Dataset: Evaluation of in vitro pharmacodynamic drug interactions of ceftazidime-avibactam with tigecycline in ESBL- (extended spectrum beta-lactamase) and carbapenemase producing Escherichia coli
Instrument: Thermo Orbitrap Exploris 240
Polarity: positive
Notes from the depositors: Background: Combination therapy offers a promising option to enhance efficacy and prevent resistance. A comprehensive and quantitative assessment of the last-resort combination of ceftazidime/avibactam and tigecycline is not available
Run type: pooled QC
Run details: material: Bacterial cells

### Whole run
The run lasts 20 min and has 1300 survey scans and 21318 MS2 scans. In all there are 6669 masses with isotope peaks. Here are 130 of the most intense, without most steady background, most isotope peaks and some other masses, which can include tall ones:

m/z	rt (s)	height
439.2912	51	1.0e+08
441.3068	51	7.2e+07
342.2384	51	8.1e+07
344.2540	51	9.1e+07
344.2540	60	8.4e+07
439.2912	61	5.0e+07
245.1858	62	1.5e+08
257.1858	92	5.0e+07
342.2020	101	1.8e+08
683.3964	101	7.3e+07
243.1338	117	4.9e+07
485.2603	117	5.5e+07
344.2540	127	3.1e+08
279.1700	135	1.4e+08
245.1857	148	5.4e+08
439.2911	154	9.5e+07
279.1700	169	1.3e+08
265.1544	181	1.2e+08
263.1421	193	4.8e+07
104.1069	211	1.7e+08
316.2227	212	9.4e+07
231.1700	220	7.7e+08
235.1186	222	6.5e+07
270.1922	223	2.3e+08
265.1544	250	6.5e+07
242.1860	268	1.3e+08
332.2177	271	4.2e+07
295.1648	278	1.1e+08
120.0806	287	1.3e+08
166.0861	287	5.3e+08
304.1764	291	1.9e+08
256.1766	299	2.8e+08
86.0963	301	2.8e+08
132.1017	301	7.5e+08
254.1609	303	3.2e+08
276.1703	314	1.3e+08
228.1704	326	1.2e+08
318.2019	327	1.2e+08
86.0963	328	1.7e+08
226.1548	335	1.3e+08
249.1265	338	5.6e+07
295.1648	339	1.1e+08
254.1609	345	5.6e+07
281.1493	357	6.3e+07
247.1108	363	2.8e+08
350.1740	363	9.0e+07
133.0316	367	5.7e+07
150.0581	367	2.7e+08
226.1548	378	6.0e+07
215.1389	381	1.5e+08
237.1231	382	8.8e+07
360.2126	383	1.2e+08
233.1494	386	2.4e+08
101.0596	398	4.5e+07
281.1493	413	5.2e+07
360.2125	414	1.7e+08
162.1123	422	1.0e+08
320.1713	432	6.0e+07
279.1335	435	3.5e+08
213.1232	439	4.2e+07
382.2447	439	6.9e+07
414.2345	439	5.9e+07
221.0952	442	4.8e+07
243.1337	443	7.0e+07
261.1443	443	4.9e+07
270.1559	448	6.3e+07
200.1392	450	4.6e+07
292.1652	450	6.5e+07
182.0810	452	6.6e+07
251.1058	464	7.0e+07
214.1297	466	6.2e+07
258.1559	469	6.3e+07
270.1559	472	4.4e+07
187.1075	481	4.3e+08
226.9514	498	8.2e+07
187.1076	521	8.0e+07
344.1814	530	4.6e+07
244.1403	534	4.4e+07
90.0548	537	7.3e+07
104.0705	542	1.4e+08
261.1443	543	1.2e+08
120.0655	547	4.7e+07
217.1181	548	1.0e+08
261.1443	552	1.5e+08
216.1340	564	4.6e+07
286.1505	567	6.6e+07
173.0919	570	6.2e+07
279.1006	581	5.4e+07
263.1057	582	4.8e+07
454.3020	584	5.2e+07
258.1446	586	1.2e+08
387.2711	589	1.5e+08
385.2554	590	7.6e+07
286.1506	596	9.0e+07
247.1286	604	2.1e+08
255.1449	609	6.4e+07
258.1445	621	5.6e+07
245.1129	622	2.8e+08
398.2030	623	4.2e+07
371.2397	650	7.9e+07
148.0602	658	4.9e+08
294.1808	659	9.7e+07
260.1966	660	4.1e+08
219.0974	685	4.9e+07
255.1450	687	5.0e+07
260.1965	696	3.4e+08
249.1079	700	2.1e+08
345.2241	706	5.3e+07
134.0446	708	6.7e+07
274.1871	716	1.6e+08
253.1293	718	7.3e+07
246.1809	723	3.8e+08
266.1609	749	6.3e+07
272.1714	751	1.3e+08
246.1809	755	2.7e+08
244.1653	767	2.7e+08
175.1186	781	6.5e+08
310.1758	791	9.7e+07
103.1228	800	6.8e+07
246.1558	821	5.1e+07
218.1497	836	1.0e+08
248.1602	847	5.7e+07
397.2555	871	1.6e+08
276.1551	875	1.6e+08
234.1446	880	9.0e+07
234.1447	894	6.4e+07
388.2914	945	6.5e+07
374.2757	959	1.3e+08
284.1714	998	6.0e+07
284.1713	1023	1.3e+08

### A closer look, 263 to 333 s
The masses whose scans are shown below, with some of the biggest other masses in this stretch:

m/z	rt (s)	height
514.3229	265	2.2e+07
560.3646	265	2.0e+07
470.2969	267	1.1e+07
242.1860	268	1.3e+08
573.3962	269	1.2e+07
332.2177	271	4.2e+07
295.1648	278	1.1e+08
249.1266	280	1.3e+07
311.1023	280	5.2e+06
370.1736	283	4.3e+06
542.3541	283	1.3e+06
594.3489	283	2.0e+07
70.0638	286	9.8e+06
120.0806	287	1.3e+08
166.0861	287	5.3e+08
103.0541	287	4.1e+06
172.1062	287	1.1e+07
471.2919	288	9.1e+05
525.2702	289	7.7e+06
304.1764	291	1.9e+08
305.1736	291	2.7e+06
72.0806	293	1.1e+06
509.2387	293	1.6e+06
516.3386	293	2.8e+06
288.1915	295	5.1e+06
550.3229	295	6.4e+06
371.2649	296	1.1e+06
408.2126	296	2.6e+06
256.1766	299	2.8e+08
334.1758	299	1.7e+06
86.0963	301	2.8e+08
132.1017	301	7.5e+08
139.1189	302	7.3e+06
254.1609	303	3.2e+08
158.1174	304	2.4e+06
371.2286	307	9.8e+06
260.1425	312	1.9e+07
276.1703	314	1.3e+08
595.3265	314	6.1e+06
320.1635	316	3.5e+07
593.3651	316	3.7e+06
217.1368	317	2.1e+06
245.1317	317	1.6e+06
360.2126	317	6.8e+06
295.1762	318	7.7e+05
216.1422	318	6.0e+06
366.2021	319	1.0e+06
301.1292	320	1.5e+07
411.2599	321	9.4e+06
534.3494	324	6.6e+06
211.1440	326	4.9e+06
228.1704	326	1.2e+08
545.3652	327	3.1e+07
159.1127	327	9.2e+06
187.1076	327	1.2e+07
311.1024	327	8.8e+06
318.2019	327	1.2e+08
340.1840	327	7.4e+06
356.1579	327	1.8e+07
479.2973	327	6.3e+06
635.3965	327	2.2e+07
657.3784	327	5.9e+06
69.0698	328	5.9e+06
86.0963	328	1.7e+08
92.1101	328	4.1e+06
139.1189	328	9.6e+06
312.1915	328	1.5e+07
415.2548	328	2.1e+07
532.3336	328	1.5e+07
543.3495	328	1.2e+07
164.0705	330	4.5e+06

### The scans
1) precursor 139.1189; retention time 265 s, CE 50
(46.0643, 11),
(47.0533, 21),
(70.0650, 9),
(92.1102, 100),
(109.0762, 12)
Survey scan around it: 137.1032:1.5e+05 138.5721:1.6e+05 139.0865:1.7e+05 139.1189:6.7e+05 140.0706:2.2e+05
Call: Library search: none. Formula: undetermined.

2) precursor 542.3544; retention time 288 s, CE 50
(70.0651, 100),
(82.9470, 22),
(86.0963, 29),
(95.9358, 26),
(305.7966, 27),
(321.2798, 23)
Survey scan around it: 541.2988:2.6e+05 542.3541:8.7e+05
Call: C26H48N5O7+; most likely C26H47N5O7 as [M+H]+. No structure assigned. A better scan would help confirm this. Confidence 0.82.
Assigned peaks:
  70.0651 C4H8N+
  86.0963 C5H12N+

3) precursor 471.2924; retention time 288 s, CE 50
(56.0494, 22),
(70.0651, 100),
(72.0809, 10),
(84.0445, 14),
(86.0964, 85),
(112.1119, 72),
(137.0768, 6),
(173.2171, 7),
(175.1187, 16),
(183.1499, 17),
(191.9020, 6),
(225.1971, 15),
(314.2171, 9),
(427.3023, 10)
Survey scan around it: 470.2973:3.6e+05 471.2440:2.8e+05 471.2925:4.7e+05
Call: Tentative composition C21H39N6O6+. Confidence 0.51.
Assigned peaks:
  56.0494 C3H6N+
  70.0651 C4H8N+
  72.0809 C4H10N+
  84.0445 C4H6NO+
  86.0964 C5H12N+
  112.1119 C7H14N+
  175.1187 C6H15N4O2+
  183.1499 C10H19N2O+
  427.3023 C20H39N6O4+

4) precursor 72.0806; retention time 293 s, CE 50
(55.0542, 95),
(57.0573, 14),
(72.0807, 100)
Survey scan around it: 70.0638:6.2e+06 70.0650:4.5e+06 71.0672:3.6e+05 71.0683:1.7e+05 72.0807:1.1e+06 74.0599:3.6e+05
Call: Composition C4H10N+; not identified further. Possibly formed in the source. Confidence 1.00.
Assigned peaks:
  55.0542 C4H7+
  72.0807 C4H10N+ precursor

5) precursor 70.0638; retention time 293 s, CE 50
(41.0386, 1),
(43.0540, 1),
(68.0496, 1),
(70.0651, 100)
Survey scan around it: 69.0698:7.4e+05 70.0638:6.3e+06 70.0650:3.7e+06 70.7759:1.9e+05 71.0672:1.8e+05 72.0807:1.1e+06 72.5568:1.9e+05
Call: Tentative composition C4H8N+. Confidence 0.88.
Assigned peaks:
  41.0386 C3H5+
  43.0540 C3H7+
  70.0651 C4H8N+ precursor

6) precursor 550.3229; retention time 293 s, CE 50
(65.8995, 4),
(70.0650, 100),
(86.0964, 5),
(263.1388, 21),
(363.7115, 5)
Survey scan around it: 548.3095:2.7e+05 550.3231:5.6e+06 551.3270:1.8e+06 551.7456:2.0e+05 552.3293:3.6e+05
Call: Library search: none. Formula: undetermined. Low-mass fragments fit 86.0964 C5H12N+, 70.0650 C4H8N+.

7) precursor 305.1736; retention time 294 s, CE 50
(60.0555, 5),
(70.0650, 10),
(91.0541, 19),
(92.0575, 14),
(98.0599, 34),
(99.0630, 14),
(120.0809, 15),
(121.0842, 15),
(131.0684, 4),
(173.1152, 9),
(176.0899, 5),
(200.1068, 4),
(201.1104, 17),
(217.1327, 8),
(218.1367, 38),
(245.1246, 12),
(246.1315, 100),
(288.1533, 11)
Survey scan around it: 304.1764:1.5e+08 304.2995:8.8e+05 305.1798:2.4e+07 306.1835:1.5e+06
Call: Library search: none. Formula: undetermined. Low-mass fragments fit 120.0809 C8H10N+, 98.0599 C5H8NO+, 91.0541 C7H7+, 70.0650 C4H8N+. The spectrum may be mixed.

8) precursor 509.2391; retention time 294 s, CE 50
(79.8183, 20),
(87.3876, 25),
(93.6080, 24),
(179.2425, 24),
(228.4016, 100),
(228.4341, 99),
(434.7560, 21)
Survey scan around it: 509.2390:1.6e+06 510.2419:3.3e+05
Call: Tentative composition C27H33N4O6+. This ion alone may not settle the call. Some main peaks are unassigned, so the spectrum may be mixed.

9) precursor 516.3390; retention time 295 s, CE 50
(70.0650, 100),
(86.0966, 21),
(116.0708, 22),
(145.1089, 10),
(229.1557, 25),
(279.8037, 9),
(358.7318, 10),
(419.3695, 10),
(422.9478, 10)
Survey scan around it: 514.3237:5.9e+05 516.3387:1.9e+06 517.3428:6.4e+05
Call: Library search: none. Formula: undetermined. Low-mass fragments fit 116.0708 C5H10NO2+, 86.0966 C5H12N+, 70.0650 C4H8N+.

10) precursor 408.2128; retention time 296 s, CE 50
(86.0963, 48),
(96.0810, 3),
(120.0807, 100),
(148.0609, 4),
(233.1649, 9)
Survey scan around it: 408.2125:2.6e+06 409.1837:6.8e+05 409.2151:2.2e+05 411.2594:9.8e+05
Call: C20H30N3O6+; most likely C20H29N3O6 as [M+H]+. No structure assigned. Confidence 0.97. Class: Polypeptides.
Assigned peaks:
  86.0963 C5H12N+
  120.0807 C8H10N+
  233.1649 C14H21N2O+
Chance of each structure for C20H29N3O6 [M+H]+:
  Leu-Phe-Glu, CC(C)CC(N)C(=O)NC(Cc1ccccc1)C(=O)NC(CCC(=O)O)C(=O)O, p=0.28
  Ile-Phe-Glu, CCC(C)C(N)C(=O)NC(Cc1ccccc1)C(=O)NC(CCC(=O)O)C(=O)O, p=0.17
  something else, p=0.55

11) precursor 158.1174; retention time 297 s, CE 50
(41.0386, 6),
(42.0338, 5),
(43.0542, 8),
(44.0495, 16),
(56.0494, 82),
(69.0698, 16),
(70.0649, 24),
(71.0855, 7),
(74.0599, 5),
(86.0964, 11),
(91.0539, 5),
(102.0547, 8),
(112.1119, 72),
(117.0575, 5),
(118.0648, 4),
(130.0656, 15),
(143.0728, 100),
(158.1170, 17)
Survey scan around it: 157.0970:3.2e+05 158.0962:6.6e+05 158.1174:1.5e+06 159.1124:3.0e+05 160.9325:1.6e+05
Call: C8H16NO2+; most likely C8H15NO2 as [M+H]+. No structure assigned. Confidence 0.73. Class: Carboxylic acids and derivatives.
Assigned peaks:
  41.0386 C3H5+
  42.0338 C2H4N+
  43.0542 C3H7+
  44.0495 C2H6N+
  56.0494 C3H6N+
  69.0698 C5H9+
  70.0649 C4H8N+
  71.0855 C5H11+
  74.0599 C3H8NO+
  86.0964 C5H12N+
  91.0539 C7H7+
  102.0547 C4H8NO2+
  112.1119 C7H14N+
  158.1170 C8H16NO2+ precursor

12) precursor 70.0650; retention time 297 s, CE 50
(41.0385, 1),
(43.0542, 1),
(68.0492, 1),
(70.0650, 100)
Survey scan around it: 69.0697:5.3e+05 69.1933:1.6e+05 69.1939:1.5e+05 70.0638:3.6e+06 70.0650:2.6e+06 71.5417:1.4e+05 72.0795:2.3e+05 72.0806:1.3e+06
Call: Composition C4H8N+; not identified further. Confidence 0.99.
Assigned peaks:
  41.0385 C3H5+
  43.0542 C3H7+
  70.0650 C4H8N+ precursor

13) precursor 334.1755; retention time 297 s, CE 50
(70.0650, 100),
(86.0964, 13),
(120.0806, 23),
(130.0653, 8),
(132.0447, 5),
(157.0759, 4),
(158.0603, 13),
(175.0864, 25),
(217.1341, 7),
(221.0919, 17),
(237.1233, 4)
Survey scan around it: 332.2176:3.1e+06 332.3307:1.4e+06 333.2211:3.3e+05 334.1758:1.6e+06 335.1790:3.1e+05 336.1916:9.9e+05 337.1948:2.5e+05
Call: [M+H]+ of C17H23N3O4; a weak lead is Pro-Phe-Ala, CC(NC(=O)C(Cc1ccccc1)NC(=O)C1CCCN1)C(=O)O or something close to it. Confidence 0.68.
Assigned peaks:
  70.0650 C4H8N+
  86.0964 C5H12N+
  120.0806 C8H10N+
  130.0653 C9H8N+
  132.0447 C8H6NO+
  158.0603 C10H8NO+
  175.0864 C10H11N2O+
  217.1341 C13H17N2O+
  221.0919 C11H13N2O3+

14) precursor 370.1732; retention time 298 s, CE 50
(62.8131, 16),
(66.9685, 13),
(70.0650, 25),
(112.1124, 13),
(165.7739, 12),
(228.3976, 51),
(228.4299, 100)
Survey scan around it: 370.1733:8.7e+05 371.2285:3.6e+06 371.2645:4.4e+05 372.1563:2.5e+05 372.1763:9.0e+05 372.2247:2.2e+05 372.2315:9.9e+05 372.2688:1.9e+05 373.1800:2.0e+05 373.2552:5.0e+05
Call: Composition C15H29KN3O5+; not identified further. This ion alone may not settle the call. Some main peaks are unassigned, so the spectrum may be mixed.

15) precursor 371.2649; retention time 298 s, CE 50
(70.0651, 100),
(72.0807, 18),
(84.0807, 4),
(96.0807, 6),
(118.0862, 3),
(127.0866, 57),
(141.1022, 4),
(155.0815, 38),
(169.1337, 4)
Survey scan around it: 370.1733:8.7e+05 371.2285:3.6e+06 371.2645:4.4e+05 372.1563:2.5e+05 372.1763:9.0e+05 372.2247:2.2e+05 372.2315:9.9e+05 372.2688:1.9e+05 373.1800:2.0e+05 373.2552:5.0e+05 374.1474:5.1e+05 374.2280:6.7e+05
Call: Tentative composition C18H35N4O4+. Confidence 0.51. The spectrum may be mixed.
Assigned peaks:
  70.0651 C4H8N+
  72.0807 C4H10N+
  96.0807 C6H10N+
  127.0866 C6H11N2O+
  141.1022 C7H13N2O+
  155.0815 C7H11N2O2+

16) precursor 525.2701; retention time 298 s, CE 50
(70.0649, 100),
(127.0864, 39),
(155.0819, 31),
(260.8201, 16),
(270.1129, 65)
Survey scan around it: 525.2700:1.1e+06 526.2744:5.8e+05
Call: Tentative composition C28H37N4O6+. Confidence 0.73.
Assigned peaks:
  70.0649 C4H8N+
  127.0864 C6H11N2O+
  155.0819 C7H11N2O2+
  270.1129 C16H16NO3+

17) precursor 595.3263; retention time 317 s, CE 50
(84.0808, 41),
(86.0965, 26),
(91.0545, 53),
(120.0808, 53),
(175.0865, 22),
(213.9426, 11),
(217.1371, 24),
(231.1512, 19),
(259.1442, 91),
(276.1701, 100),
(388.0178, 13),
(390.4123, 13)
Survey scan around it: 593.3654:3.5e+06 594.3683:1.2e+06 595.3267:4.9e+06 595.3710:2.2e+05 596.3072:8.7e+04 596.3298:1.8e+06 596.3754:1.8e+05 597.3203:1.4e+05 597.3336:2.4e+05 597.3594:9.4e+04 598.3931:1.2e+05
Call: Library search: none. Formula: undetermined. Low-mass fragments fit 120.0808 C8H10N+, 91.0545 C7H7+, 86.0965 C5H12N+, 84.0808 C5H10N+.

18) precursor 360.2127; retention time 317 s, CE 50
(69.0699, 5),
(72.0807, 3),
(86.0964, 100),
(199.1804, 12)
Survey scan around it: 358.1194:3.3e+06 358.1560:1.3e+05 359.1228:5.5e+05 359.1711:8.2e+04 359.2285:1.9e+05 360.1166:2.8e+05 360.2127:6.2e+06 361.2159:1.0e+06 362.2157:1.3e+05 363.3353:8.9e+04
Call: C16H30N3O6+; most likely C16H29N3O6 as [M+H]+. No structure assigned. Confidence 0.98.
Assigned peaks:
  69.0699 C5H9+
  86.0964 C5H12N+
  199.1804 C11H23N2O+
Chance of each structure for C16H29N3O6 [M+H]+:
  Ile-Ile-Asp, CCC(C)C(N)C(=O)NC(C(=O)NC(CC(=O)O)C(=O)O)C(C)CC, p=0.11
  Ile-Leu-Asp, CCC(C)C(N)C(=O)NC(CC(C)C)C(=O)NC(CC(=O)O)C(=O)O, p=0.09
  Leu-Ile-Asp, CCC(C)C(NC(=O)C(N)CC(C)C)C(=O)NC(CC(=O)O)C(=O)O, p=0.08
  Leu-Leu-Asp, CC(C)CC(N)C(=O)NC(CC(C)C)C(=O)NC(CC(=O)O)C(=O)O, p=0.06
  something else, p=0.66

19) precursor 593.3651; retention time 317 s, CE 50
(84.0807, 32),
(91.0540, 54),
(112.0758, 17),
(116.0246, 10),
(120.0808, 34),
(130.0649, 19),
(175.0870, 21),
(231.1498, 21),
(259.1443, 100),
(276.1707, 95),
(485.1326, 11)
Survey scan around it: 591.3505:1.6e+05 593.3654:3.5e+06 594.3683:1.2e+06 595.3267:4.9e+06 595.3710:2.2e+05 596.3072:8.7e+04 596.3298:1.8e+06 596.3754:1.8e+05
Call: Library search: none. Formula: undetermined. Low-mass fragments fit 130.0649 C9H8N+, 120.0808 C8H10N+, 112.0758 C6H10NO+, 91.0540 C7H7+, 84.0807 C5H10N+.

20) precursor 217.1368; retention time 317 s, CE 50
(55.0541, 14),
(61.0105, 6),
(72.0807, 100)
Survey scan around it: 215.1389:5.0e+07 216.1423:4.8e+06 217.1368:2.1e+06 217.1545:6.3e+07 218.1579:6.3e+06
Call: Tentative composition C10H21N2OS+. Possibly formed in the source. Confidence 0.65. The spectrum may be mixed.
Assigned peaks:
  55.0541 C4H7+
  61.0105 C2H5S+
  72.0807 C4H10N+

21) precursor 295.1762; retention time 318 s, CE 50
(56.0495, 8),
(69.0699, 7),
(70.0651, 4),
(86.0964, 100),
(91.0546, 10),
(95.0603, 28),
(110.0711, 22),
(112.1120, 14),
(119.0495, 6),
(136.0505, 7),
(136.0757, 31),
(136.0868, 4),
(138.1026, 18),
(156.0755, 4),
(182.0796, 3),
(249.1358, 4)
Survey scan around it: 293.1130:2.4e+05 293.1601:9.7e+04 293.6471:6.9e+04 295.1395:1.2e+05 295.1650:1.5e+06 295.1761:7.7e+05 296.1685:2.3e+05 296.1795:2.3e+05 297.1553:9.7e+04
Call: Tentative composition C14H23N4O3+. The call may need more than this one scan. Confidence 0.83. The spectrum may be mixed.
Assigned peaks:
  56.0495 C3H6N+
  69.0699 C5H9+
  70.0651 C4H8N+
  86.0964 C5H12N+
  91.0546 C7H7+
  95.0603 C5H7N2+
  110.0711 C5H8N3+
  112.1120 C7H14N+
  119.0495 C8H7O+
  136.0505 C6H6N3O+
  136.0757 C8H10NO+
  138.1026 C7H12N3+

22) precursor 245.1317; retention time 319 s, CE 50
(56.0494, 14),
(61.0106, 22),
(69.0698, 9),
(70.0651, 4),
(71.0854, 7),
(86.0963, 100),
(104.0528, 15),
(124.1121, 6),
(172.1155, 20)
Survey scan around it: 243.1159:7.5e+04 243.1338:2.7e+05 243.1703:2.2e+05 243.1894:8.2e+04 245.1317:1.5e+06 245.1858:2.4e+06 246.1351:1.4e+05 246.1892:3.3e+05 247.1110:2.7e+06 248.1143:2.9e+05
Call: C11H21N2O2S+; most likely C11H20N2O2S as [M+H]+. No structure assigned. Confidence 0.85. The spectrum may be mixed.
Assigned peaks:
  56.0494 C3H6N+
  61.0106 C2H5S+
  69.0698 C5H9+
  70.0651 C4H8N+
  71.0854 C5H11+
  86.0963 C5H12N+
  104.0528 C4H10NS+
  124.1121 C8H14N+
  172.1155 C9H18NS+
Chance of each structure for C11H20N2O2S [M+H]+:
  3-butan-2-yl-6-(2-methylsulfanylethyl)piperazine-2,5-dione, CCC(C)C1NC(=O)C(CCSC)NC1=O (in silico), p=0.08
  cyclo(L-leucyl-methionyl), CSCCC1NC(=O)C(CC(C)C)NC1=O, p=0.05
  something else, p=0.87

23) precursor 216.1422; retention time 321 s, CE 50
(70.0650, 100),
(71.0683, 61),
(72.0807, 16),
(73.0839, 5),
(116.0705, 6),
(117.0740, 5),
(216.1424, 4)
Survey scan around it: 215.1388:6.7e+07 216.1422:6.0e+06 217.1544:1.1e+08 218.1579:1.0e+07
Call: [M+H]+ of C10H18N2O3; probably H-Pro-Val-OH, CC(C)C(NC(=O)C1CCCN1)C(=O)O or a near isomer. Confidence 0.73. Class: Carboxylic acids and derivatives. The selected precursor is its M+1 isotope peak.

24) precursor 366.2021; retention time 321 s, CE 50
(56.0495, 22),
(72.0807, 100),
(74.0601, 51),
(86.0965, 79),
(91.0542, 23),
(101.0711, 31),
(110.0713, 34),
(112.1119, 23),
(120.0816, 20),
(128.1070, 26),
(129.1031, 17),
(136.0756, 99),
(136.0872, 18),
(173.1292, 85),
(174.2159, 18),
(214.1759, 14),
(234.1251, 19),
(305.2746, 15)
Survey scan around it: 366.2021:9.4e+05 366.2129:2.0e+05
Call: [M+H]+ of C18H27N3O5; a weak lead is Thr-Val-Phe, CC(C)C(NC(=O)C(N)C(C)O)C(=O)NC(Cc1ccccc1)C(=O)O or something close to it. Confidence 0.52.
Assigned peaks:
  56.0495 C3H6N+
  72.0807 C4H10N+
  74.0601 C3H8NO+
  86.0965 C5H12N+
  91.0542 C7H7+
  101.0711 C4H9N2O+
  110.0713 C5H8N3+
  112.1119 C7H14N+
  120.0816 C8H10N+
  128.1070 C7H14NO+
  129.1031 C6H13N2O+
  136.0756 C8H10NO+
  136.0872 C7H10N3+
  173.1292 C8H17N2O2+
  234.1251 C14H18O3+•
Chance of each structure for C18H27N3O5 [M+H]+:
  Thr-Val-Phe, CC(C)C(NC(=O)C(N)C(C)O)C(=O)NC(Cc1ccccc1)C(=O)O, p=0.21
  something else, p=0.79

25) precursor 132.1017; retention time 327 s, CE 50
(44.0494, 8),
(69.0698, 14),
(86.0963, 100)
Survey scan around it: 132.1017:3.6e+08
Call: [M+H]+ of C6H13NO2; probably Leucine, CC(C)CC(N)C(=O)O or a near isomer. Confidence 0.79. Class: Carboxylic acids and derivatives.
Assigned peaks:
  44.0494 C2H6N+
  69.0698 C5H9+
  86.0963 C5H12N+
Chance of each structure for C6H13NO2 [M+H]+:
  Leucine, CC(C)CC(N)C(=O)O, p=0.41
  something else, p=0.59

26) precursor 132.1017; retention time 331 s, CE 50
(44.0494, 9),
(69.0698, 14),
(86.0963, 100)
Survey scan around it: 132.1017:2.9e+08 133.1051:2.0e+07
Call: [M+H]+ of C6H13NO2; probably Leucine, CC(C)CC(N)C(=O)O or a near isomer. Confidence 0.79. Class: Carboxylic acids and derivatives.
Assigned peaks:
  44.0494 C2H6N+
  69.0698 C5H9+
  86.0963 C5H12N+
Chance of each structure for C6H13NO2 [M+H]+:
  Leucine, CC(C)CC(N)C(=O)O, p=0.41
  something else, p=0.59

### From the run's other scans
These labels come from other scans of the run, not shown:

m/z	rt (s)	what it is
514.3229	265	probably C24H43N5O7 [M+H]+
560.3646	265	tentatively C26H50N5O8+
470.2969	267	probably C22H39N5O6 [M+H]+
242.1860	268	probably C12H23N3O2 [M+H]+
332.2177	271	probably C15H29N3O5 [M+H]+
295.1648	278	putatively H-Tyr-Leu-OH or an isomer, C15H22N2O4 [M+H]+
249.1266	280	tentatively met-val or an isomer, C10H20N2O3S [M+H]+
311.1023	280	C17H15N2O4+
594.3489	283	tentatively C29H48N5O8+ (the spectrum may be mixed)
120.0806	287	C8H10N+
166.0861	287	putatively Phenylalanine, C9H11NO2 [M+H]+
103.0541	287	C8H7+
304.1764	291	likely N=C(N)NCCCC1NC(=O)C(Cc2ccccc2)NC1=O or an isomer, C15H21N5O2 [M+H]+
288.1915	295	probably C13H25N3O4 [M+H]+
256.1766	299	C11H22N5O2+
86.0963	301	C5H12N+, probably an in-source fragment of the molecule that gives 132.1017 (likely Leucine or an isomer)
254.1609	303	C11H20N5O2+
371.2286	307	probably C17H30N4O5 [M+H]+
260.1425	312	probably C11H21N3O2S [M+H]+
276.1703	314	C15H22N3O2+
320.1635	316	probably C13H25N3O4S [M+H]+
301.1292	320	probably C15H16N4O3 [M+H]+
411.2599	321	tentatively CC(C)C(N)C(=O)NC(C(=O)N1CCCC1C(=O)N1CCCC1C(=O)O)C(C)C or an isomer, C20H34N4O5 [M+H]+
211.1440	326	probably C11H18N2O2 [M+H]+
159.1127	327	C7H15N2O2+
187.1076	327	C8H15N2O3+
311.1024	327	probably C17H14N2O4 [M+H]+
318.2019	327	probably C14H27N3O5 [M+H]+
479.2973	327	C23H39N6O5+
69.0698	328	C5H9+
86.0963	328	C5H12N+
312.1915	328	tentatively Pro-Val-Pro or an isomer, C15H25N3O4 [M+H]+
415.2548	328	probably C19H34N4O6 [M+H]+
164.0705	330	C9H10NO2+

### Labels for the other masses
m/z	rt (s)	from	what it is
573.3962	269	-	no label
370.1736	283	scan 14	probably C15H29KN3O5+ (the spectrum may be mixed)
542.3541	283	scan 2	probably C26H47N5O7 [M+H]+
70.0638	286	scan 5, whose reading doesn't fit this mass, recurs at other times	no label (perhaps background, or a peak's tail)
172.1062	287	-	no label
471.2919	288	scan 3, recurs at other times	tentatively C21H39N6O6+ (perhaps background, or a peak's tail)
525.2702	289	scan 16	tentatively C28H37N4O6+
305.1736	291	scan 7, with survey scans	probably an isotope peak of 304.1764
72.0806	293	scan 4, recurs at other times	C4H10N+ (perhaps background, or a peak's tail)
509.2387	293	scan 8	tentatively C27H33N4O6+ (the spectrum may be mixed)
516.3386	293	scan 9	no label
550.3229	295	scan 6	no label
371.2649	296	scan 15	tentatively C18H35N4O4+ (the spectrum may be mixed)
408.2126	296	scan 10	probably C20H29N3O6 [M+H]+
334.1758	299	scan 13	tentatively Pro-Phe-Ala or an isomer, C17H23N3O4 [M+H]+
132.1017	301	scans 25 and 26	likely Leucine or an isomer, C6H13NO2 [M+H]+
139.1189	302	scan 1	no label
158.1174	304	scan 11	probably C8H15NO2 [M+H]+
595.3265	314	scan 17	no label
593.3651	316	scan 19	no label
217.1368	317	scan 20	tentatively C10H21N2OS+ (the spectrum may be mixed)
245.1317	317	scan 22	probably C11H20N2O2S [M+H]+ (the spectrum may be mixed)
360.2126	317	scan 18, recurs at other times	probably C16H29N3O6 [M+H]+ (perhaps background, or a peak's tail)
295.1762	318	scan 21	tentatively C14H23N4O3+ (the spectrum may be mixed)
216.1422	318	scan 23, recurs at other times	perhaps an isotope peak of C10H19N2O3+ (perhaps background, or a peak's tail)
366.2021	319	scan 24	tentatively Thr-Val-Phe or an isomer, C18H27N3O5 [M+H]+
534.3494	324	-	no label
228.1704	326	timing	probably [M+NH4]+ of the molecule that gives 211.1440 (C11H18N2O2)
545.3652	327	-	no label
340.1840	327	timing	probably [M+Na]+ of the molecule that gives 318.2019 (C14H27N3O5)
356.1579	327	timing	probably [M+K]+ of the molecule that gives 318.2019 (C14H27N3O5)
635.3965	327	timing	probably [2M+H]+ of the molecule that gives 318.2019 (C14H27N3O5)
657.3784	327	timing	probably [2M+Na]+ of the molecule that gives 318.2019 (C14H27N3O5)
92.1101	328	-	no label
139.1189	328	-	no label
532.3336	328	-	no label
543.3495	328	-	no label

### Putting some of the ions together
- At 301 s, 2 masses probably come from one molecule, likely Leucine or an isomer (C6H13NO2): 132.1017 [M+H]+ and 86.0963 fragment.
- At 326 s, 2 masses probably come from one molecule, C11H18N2O2: 211.1440 [M+H]+ and 228.1704 [M+NH4]+.
- At 327 s, 5 masses probably come from one molecule, C14H27N3O5: 318.2019 [M+H]+, 340.1840 [M+Na]+, 356.1579 [M+K]+, 635.3965 [2M+H]+ and 657.3784 [2M+Na]+.